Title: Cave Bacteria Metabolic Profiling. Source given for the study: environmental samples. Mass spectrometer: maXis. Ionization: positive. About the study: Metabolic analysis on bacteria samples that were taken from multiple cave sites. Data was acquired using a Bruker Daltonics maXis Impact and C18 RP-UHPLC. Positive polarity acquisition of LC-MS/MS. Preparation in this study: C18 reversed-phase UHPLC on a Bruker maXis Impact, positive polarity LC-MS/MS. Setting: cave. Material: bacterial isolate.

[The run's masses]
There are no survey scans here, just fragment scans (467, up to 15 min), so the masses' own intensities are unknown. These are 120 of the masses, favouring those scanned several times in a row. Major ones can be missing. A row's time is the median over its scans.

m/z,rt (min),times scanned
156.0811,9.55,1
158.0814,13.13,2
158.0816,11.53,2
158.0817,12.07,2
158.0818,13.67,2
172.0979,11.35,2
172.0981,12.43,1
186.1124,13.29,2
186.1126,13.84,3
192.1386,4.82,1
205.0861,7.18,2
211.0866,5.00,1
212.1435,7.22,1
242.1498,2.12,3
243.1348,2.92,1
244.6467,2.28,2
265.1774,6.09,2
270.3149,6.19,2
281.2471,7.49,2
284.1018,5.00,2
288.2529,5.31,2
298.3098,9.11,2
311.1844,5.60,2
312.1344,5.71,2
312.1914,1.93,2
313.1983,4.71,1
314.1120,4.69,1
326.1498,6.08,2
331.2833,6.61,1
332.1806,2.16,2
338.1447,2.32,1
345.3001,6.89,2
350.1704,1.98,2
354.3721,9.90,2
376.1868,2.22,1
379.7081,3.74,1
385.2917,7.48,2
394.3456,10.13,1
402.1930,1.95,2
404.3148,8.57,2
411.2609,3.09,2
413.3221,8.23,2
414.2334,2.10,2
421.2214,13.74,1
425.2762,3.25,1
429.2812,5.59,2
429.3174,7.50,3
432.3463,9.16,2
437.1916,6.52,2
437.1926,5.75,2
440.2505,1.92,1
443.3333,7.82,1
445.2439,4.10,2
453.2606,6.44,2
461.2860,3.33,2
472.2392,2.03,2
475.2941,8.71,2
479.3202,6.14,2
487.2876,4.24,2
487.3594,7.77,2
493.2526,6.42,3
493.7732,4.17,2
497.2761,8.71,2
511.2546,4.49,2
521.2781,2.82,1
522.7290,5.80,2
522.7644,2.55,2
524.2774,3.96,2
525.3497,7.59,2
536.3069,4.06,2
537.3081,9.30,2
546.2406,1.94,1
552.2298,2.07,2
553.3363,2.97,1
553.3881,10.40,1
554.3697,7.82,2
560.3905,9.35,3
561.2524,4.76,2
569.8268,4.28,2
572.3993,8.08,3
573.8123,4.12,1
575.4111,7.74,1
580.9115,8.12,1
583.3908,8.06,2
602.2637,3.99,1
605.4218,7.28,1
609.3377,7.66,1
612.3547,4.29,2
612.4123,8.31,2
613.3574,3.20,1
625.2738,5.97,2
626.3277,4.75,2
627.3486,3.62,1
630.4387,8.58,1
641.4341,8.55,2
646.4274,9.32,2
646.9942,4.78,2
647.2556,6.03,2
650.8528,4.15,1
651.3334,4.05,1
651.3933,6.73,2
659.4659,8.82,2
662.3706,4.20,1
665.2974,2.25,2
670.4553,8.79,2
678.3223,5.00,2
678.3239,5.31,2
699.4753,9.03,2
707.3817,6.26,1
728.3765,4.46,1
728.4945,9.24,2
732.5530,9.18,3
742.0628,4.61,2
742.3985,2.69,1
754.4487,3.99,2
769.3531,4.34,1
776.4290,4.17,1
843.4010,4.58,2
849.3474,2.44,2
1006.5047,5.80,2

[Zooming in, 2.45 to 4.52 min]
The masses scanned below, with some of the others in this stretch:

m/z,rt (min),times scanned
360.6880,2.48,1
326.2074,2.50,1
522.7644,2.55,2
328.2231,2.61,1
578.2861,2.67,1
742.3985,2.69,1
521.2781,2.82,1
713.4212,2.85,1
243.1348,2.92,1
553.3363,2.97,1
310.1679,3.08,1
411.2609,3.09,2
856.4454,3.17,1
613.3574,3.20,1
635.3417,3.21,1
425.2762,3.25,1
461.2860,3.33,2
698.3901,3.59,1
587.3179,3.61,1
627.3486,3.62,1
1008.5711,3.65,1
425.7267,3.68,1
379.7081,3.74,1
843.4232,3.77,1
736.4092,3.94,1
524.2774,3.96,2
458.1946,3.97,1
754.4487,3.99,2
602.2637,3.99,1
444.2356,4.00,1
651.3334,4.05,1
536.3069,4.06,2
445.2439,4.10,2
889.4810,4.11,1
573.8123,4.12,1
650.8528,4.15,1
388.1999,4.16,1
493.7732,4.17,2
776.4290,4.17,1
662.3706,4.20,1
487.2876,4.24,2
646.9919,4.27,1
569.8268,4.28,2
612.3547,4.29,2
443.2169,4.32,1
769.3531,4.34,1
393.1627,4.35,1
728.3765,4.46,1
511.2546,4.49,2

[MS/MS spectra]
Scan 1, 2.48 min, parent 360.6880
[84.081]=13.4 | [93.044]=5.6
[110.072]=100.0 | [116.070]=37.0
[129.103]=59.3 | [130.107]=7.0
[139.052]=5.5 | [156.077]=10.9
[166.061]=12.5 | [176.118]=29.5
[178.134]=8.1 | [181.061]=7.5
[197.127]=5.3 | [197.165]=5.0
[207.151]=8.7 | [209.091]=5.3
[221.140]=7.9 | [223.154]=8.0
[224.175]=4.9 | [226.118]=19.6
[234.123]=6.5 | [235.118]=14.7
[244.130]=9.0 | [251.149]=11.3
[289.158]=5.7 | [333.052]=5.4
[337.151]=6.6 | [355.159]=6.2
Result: Fragments with one fitting formula: 116.070 C5H10NO2+, 84.081 C5H10N+.

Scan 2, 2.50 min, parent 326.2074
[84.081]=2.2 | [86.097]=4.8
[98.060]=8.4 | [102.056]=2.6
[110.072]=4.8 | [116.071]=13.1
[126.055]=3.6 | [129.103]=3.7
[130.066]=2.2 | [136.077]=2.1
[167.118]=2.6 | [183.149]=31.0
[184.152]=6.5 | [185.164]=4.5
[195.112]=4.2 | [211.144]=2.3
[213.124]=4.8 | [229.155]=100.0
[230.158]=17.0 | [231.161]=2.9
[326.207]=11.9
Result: Likely formula C16H27N3O4 ([M+H]+, ion C16H28N3O4+). Class: Polypeptides.
Peaks:
  m/z 326.207 C16H28N3O4+ precursor
  m/z 229.155 C11H21N2O3+
  m/z 213.124 C10H17N2O3+
  m/z 195.112 C10H15N2O2+
  m/z 185.164 C10H21N2O+
  m/z 183.149 C10H19N2O+
  m/z 116.071 C5H10NO2+
  m/z 110.072 C5H8N3+
  m/z 98.060 C5H8NO+
  m/z 86.097 C5H12N+
Ranked candidates for C16H27N3O4 [M+H]+:
  Pro-Ile-Pro, CCC(C)C(NC(=O)C1CCCN1)C(=O)N1CCCC1C(=O)O 0.20
  Pro-Pro-Ile, CCC(C)C(NC(=O)C1CCCN1C(=O)C1CCCN1)C(=O)O 0.11
  Pro-Leu-Pro, CC(C)CC(NC(=O)C1CCCN1)C(=O)N1CCCC1C(=O)O 0.08
  Pro-Pro-Leu, CC(C)CC(NC(=O)C1CCCN1C(=O)C1CCCN1)C(=O)O 0.05
  other 0.56

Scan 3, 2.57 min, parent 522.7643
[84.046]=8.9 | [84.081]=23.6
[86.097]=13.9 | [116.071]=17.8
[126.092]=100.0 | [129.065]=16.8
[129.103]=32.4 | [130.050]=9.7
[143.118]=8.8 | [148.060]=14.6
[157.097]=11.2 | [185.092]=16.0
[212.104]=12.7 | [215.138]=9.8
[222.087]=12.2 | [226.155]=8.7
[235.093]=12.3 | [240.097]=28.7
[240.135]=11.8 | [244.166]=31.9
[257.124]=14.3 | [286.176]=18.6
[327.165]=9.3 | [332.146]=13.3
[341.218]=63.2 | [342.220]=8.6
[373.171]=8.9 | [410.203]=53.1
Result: Fragments with one fitting formula: 116.071 C5H10NO2+, 86.097 C5H12N+, 84.081 C5H10N+, 84.046 C4H6NO+.

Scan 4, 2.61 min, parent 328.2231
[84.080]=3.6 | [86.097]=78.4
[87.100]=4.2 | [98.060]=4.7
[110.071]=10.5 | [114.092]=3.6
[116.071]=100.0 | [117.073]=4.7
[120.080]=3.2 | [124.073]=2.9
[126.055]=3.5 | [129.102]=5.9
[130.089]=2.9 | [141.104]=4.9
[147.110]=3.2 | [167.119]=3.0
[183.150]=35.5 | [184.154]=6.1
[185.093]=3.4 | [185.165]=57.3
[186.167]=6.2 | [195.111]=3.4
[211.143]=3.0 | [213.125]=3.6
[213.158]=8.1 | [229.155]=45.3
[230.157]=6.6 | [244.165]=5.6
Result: Likely formula C16H29N3O4 ([M+H]+, ion C16H30N3O4+).
Peaks:
  m/z 244.165 C11H22N3O3+
  m/z 229.155 C11H21N2O3+
  m/z 213.158 C11H21N2O2+
  m/z 185.165 C10H21N2O+
  m/z 183.150 C10H19N2O+
  m/z 141.104 C7H13N2O+
  m/z 129.102 C6H13N2O+
  m/z 116.071 C5H10NO2+
  m/z 110.071 C5H8N3+
  m/z 98.060 C5H8NO+
  m/z 86.097 C5H12N+
Ranked candidates for C16H29N3O4 [M+H]+:
  Ile-Val-Pro, CCC(C)C(N)C(=O)NC(C(=O)N1CCCC1C(=O)O)C(C)C 0.10
  Val-Ile-Pro, CCC(C)C(NC(=O)C(N)C(C)C)C(=O)N1CCCC1C(=O)O 0.08
  Leu-Val-Pro, CC(C)CC(N)C(=O)NC(C(=O)N1CCCC1C(=O)O)C(C)C 0.06
  Val-Leu-Pro, CC(C)CC(NC(=O)C(N)C(C)C)C(=O)N1CCCC1C(=O)O 0.04
  other 0.72

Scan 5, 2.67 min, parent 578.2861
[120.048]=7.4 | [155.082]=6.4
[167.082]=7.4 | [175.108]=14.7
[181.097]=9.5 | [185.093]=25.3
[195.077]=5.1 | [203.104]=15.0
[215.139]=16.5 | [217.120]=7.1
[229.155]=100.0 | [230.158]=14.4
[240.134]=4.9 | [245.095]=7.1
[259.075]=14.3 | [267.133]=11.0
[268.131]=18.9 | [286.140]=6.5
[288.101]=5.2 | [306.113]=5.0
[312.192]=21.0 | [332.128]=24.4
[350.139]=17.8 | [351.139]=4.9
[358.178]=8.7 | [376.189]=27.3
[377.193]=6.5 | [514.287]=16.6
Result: Likely formula C24H43N5O9S ([M+H]+, ion C24H44N5O9S+).
Peaks:
  m/z 350.139 C13H24N3O6S+
  m/z 240.134 C11H18N3O3+
  m/z 229.155 C11H21N2O3+
  m/z 215.139 C10H19N2O3+
  m/z 203.104 C8H15N2O4+
  m/z 195.077 C9H11N2O3+
  m/z 185.093 C8H13N2O3+
  m/z 181.097 C9H13N2O2+
  m/z 175.108 C7H15N2O3+
  m/z 167.082 C8H11N2O2+
  m/z 155.082 C7H11N2O2+
  m/z 120.048 C4H10NOS+

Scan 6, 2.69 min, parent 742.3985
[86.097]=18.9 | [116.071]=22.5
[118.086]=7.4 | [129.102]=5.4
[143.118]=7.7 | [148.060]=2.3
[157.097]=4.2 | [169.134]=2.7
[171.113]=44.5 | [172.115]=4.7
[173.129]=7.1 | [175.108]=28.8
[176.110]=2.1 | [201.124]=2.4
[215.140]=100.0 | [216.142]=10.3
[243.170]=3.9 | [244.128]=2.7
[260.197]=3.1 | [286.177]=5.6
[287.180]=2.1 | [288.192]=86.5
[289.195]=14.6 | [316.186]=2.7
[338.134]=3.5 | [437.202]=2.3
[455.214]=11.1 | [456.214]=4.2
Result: Fragments with one fitting formula: 118.086 C5H12NO2+, 116.071 C5H10NO2+, 86.097 C5H12N+.

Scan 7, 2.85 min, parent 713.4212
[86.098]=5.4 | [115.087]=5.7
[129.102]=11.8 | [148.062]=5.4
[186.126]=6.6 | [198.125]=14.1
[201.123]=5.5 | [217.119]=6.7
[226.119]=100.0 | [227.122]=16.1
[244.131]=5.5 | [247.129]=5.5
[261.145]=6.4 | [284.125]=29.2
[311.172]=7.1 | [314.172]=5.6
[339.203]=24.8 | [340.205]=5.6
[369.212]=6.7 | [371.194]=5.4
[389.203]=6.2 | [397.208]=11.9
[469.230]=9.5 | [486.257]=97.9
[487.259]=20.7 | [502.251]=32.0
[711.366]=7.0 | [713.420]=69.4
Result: Ion formula probably C32H57N8O10+.
Peaks:
  m/z 713.420 C32H57N8O10+ precursor
  m/z 502.251 C21H36N5O9+
  m/z 226.119 C10H16N3O3+
  m/z 201.123 C9H17N2O3+
  m/z 198.125 C9H16N3O2+
  m/z 129.102 C6H13N2O+
  m/z 115.087 C5H11N2O+
  m/z 86.098 C5H12N+

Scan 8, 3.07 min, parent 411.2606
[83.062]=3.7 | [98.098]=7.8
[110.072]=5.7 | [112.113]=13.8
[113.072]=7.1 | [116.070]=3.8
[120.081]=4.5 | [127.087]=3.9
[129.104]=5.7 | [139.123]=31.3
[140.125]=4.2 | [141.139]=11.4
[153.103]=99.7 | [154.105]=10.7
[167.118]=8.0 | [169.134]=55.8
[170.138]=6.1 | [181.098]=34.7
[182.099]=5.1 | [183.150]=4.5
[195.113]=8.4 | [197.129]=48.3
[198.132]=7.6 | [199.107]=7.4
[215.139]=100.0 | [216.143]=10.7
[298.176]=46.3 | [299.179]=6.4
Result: Likely formula C20H34N4O5 ([M+H]+, ion C20H35N4O5+).
Peaks:
  m/z 298.176 C14H24N3O4+
  m/z 215.139 C10H19N2O3+
  m/z 199.107 C9H15N2O3+
  m/z 197.129 C10H17N2O2+
  m/z 195.113 C10H15N2O2+
  m/z 183.150 C10H19N2O+
  m/z 181.098 C9H13N2O2+
  m/z 169.134 C9H17N2O+
  m/z 167.118 C9H15N2O+
  m/z 153.103 C8H13N2O+
  m/z 141.139 C8H17N2+
  m/z 139.123 C8H15N2+
  m/z 129.104 C6H13N2O+
  m/z 120.081 C8H10N+
  m/z 113.072 C5H9N2O+
  m/z 112.113 C7H14N+
  m/z 110.072 C5H8N3+
  m/z 98.098 C6H12N+

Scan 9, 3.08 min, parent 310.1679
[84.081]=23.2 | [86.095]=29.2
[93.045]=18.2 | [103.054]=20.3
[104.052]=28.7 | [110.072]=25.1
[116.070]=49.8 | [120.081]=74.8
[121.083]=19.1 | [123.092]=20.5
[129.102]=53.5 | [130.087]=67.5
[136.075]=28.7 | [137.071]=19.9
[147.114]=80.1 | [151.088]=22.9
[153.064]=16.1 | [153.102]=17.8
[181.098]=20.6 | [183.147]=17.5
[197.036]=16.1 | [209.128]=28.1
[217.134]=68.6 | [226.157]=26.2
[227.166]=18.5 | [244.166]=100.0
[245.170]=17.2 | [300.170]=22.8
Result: Fragments with one fitting formula: 116.070 C5H10NO2+, 86.095 C5H12N+, 84.081 C5H10N+.

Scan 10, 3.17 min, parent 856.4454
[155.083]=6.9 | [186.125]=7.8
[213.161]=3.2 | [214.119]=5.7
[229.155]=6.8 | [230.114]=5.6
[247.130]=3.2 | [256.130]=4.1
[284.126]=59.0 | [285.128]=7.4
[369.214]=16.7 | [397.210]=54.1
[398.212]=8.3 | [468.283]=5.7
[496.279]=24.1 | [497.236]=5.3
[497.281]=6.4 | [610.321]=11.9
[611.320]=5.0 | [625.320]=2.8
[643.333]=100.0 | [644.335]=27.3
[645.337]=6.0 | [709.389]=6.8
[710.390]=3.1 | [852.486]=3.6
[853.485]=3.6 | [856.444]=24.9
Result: Likely formula C37H61N9O14 ([M+H]+, ion C37H62N9O14+).
Peaks:
  m/z 856.444 C37H62N9O14+ precursor
  m/z 229.155 C11H21N2O3+
  m/z 214.119 C9H16N3O3+
  m/z 186.125 C8H16N3O2+
  m/z 155.083 C7H11N2O2+
Ranked candidates for C37H61N9O14 [M+H]+:
  CCC(C)C(NC(=O)C(CCC(=O)O)NC(=O)CNC(=O)C1CCCN1C(=O)C(NC(=O)C(N)CC(N)=O)C(C)C)C(=O)NC(C(=O)NC(CCC(=O)O)C(=O)O)C(C)C (in silico) 0.07
  CC(C)CC(NC(=O)C(CCC(=O)O)NC(=O)CNC(=O)C1CCCN1C(=O)C(NC(=O)C(N)CC(N)=O)C(C)C)C(=O)NC(C(=O)NC(CCC(=O)O)C(=O)O)C(C)C (in silico) 0.04
  other 0.89

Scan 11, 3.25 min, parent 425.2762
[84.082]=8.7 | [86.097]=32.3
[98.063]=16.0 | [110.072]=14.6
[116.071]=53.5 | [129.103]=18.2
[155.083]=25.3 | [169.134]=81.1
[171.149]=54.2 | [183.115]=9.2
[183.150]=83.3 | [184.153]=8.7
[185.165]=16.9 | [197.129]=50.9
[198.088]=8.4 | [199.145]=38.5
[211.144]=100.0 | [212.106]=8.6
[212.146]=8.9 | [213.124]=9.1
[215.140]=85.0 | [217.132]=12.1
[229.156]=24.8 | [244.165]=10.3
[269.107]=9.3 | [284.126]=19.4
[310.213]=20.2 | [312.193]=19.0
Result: Likely formula C21H36N4O5 ([M+H]+, ion C21H37N4O5+). A better scan would help confirm this.
Peaks:
  m/z 310.213 C16H28N3O3+
  m/z 284.126 C12H18N3O5+
  m/z 244.165 C11H22N3O3+
  m/z 229.156 C11H21N2O3+
  m/z 215.140 C10H19N2O3+
  m/z 213.124 C10H17N2O3+
  m/z 211.144 C11H19N2O2+
  m/z 199.145 C10H19N2O2+
  m/z 198.088 C8H12N3O3+
  m/z 197.129 C10H17N2O2+
  m/z 185.165 C10H21N2O+
  m/z 183.150 C10H19N2O+
  m/z 183.115 C14H15+
  m/z 171.149 C9H19N2O+
  m/z 169.134 C9H17N2O+
  m/z 155.083 C7H11N2O2+
  m/z 129.103 C6H13N2O+
  m/z 116.071 C5H10NO2+
  m/z 110.072 C5H8N3+
  m/z 86.097 C5H12N+
  m/z 84.082 C5H10N+
Ranked candidates for C21H36N4O5 [M+H]+:
  CC(C)CC(N)C(=O)N1CCCC1C(=O)NC(C(=O)N1CCCC1C(=O)O)C(C)C (in silico) 0.13
  CCC(C)C(N)C(=O)N1CCCC1C(=O)NC(C(=O)N1CCCC1C(=O)O)C(C)C (in silico) 0.04
  other 0.83

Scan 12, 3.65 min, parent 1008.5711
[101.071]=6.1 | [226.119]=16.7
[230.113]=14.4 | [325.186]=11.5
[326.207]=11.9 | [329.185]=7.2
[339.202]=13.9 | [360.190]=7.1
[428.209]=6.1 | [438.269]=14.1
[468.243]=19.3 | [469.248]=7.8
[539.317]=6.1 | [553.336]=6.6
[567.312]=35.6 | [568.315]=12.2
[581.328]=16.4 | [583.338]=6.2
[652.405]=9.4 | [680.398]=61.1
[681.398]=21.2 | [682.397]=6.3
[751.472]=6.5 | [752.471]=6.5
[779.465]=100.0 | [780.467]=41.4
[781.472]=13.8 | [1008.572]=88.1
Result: [M+H]+ of C46H77N11O14; a weak lead is CCC(C)C(NC(=O)C(CCC(=O)O)NC(=O)C(CC(C)C)NC(=O)C(CCC(N)=O)NC(=O)C1CCCN1C(=O)C(N)C(C)C)C(=O)NC(C(=O)N1CCCC1C(=O)NC(CC(N)=O)C(=O)O)C(C)C or something close to it.
Peaks:
  m/z 1008.572 C46H78N11O14+ precursor
  m/z 226.119 C10H16N3O3+
  m/z 101.071 C4H9N2O+

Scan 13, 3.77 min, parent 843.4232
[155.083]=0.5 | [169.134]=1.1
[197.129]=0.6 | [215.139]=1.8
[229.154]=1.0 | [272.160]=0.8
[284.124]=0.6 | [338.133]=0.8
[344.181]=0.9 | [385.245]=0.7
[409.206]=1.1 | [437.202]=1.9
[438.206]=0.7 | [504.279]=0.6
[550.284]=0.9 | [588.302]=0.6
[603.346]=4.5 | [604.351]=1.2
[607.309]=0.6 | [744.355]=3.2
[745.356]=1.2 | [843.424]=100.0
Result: Likely formula C38H60N8O12 ([M+Na]+, ion C38H60N8NaO12+). Another ion of the same compound would help confirm this.
Peaks:
  m/z 843.424 C38H60N8NaO12+ precursor
  m/z 169.134 C9H17N2O+

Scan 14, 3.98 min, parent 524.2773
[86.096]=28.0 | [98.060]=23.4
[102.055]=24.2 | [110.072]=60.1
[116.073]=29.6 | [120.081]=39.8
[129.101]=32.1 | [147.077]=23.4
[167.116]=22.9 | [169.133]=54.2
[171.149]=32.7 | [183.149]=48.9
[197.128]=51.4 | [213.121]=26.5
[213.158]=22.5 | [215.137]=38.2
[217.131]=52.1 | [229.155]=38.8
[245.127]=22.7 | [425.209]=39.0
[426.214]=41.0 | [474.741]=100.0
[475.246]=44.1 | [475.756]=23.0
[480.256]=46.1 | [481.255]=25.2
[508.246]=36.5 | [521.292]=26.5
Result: Fragments with one fitting formula: 102.055 C4H8NO2+, 86.096 C5H12N+.

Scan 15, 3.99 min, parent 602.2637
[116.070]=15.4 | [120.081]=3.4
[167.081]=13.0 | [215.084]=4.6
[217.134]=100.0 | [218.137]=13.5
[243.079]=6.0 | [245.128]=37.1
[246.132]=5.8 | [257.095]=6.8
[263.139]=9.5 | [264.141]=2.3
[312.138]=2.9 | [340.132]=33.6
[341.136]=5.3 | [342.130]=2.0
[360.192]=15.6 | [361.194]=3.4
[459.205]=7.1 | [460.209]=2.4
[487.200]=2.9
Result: Likely formula C29H39N5O7S ([M+H]+, ion C29H40N5O7S+).
Peaks:
  m/z 263.139 C14H19N2O3+
  m/z 245.128 C14H17N2O2+
  m/z 217.134 C13H17N2O+
  m/z 167.081 C8H11N2O2+
  m/z 116.070 C5H10NO2+
Ranked candidates for C29H39N5O7S [M+H]+:
  CSCCC(NC(=O)C1CCC(=O)N1)C(=O)N1CCCC1C(=O)NC(Cc1ccccc1)C(=O)N1CCCC1C(=O)O (in silico) 0.22
  other 0.78

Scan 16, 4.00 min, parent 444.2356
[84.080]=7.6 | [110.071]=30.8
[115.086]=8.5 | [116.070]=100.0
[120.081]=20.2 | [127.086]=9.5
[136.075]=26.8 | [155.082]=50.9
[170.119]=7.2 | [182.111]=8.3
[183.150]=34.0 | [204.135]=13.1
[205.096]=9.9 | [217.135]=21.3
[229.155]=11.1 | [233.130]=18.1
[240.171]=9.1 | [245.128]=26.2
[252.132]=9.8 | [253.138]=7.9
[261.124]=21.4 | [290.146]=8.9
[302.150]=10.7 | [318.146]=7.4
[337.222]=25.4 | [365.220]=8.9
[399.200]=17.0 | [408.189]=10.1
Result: Fragments with one fitting formula: 116.070 C5H10NO2+, 115.086 C5H11N2O+, 84.080 C5H10N+.

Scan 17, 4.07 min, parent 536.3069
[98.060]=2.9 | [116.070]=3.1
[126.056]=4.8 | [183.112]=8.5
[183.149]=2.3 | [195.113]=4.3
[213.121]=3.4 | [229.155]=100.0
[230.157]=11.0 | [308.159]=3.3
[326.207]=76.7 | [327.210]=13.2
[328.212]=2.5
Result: Likely formula C26H41N5O7 ([M+H]+, ion C26H42N5O7+).
Peaks:
  m/z 229.155 C11H21N2O3+
  m/z 195.113 C10H15N2O2+
  m/z 183.112 C9H15N2O2+
  m/z 126.056 C6H8NO2+
Ranked candidates for C26H41N5O7 [M+H]+:
  CCC(C)C(NC(=O)C1CCCN1C(=O)C1CCCN1C(=O)C(NC(=O)C1CCC(=O)N1)C(C)C)C(=O)O (in silico) 0.10
  CC(C)CC(NC(=O)C1CCCN1C(=O)C1CCCN1C(=O)C(NC(=O)C1CCC(=O)N1)C(C)C)C(=O)O (in silico) 0.06
  other 0.84

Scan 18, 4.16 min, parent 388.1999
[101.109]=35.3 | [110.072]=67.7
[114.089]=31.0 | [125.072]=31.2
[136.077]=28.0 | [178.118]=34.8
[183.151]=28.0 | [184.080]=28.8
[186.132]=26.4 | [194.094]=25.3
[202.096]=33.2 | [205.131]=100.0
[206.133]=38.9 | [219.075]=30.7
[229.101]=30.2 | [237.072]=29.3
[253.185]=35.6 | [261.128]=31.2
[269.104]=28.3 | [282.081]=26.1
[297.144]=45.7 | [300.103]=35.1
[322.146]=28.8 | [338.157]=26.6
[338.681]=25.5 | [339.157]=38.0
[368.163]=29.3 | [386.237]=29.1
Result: Fragments with one fitting formula: 101.109 C5H13N2+.

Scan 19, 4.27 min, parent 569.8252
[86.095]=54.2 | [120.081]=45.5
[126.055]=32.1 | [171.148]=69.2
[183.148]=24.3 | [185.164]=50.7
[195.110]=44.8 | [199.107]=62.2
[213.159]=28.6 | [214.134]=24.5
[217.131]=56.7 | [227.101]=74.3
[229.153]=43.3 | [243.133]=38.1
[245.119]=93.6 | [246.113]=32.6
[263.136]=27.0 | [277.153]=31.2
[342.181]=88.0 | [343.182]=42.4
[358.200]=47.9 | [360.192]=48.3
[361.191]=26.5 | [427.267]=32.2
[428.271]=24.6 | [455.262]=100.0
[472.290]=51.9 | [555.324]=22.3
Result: Fragments with one fitting formula: 86.095 C5H12N+.

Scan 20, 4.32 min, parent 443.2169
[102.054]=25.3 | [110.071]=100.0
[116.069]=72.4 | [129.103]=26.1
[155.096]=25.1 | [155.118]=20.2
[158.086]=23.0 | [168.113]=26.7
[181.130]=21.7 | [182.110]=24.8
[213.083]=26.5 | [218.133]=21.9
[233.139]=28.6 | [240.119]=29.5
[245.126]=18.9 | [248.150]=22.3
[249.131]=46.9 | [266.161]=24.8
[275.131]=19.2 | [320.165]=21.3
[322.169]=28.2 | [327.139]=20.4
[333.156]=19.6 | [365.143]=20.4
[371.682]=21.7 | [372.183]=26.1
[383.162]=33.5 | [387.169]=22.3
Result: Fragments with one fitting formula: 116.069 C5H10NO2+, 102.054 C4H8NO2+.

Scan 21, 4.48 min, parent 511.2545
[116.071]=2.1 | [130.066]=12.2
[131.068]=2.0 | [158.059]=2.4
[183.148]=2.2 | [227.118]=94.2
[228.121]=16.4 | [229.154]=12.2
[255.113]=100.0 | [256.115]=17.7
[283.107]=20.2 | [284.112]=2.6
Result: Likely formula C27H34N4O6 ([M+H]+, ion C27H35N4O6+).
Peaks:
  m/z 283.107 C16H15N2O3+
  m/z 255.113 C15H15N2O2+
  m/z 229.154 C11H21N2O3+
  m/z 227.118 C14H15N2O+
  m/z 130.066 C9H8N+

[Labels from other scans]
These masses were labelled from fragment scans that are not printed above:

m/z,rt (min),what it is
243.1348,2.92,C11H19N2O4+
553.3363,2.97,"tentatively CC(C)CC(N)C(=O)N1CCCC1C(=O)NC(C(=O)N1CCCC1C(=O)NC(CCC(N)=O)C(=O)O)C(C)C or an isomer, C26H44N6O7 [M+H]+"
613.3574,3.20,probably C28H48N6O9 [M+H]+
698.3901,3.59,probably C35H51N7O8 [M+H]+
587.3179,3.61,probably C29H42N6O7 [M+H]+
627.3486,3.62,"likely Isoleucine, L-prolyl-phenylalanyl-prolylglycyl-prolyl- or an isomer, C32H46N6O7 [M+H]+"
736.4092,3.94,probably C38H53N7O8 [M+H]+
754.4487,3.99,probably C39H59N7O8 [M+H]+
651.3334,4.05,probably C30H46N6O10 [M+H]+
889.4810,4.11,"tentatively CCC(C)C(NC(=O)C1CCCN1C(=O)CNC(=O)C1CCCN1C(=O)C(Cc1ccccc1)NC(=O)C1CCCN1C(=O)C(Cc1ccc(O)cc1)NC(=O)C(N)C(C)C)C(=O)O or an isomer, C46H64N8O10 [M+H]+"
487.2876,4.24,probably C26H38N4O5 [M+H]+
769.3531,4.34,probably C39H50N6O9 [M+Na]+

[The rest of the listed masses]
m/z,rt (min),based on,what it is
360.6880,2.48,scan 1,unknown
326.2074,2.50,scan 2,probably C16H27N3O4 [M+H]+
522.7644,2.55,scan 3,unknown
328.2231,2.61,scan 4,probably C16H29N3O4 [M+H]+
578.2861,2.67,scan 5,probably C24H43N5O9S [M+H]+
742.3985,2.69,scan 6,unknown
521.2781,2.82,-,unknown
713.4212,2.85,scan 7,tentatively C32H57N8O10+
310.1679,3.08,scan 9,unknown
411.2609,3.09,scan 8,probably C20H34N4O5 [M+H]+
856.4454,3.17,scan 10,probably C37H61N9O14 [M+H]+
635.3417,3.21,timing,probably [M+Na]+ of the molecule that gives 613.3574 (C28H48N6O9)
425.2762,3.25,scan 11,probably C21H36N4O5 [M+H]+
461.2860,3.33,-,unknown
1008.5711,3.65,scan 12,"tentatively CCC(C)C(NC(=O)C(CCC(=O)O)NC(=O)C(CC(C)C)NC(=O)C(CCC(N)=O)NC(=O)C1CCCN1C(=O)C(N)C(C)C)C(=O)NC(C(=O)N1CCCC1C(=O)NC(CC(N)=O)C(=O)O)C(C)C or an isomer, C46H77N11O14 [M+H]+"
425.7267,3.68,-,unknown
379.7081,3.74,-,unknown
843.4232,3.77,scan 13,probably C38H60N8O12 [M+Na]+
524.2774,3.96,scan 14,unknown
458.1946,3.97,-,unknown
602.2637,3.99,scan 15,probably C29H39N5O7S [M+H]+
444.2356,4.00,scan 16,unknown
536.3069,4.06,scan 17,probably C26H41N5O7 [M+H]+
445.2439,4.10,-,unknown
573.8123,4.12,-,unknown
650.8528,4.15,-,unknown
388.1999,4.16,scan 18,unknown
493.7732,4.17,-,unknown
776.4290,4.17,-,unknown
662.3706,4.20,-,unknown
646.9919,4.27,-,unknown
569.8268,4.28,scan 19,unknown
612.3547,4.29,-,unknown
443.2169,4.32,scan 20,unknown
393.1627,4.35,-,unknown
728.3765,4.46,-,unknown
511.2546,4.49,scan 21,probably C27H34N4O6 [M+H]+

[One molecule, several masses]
- At 3.20 min, 2 masses probably come from one molecule, C28H48N6O9: 613.3574 [M+H]+ and 635.3417 [M+Na]+.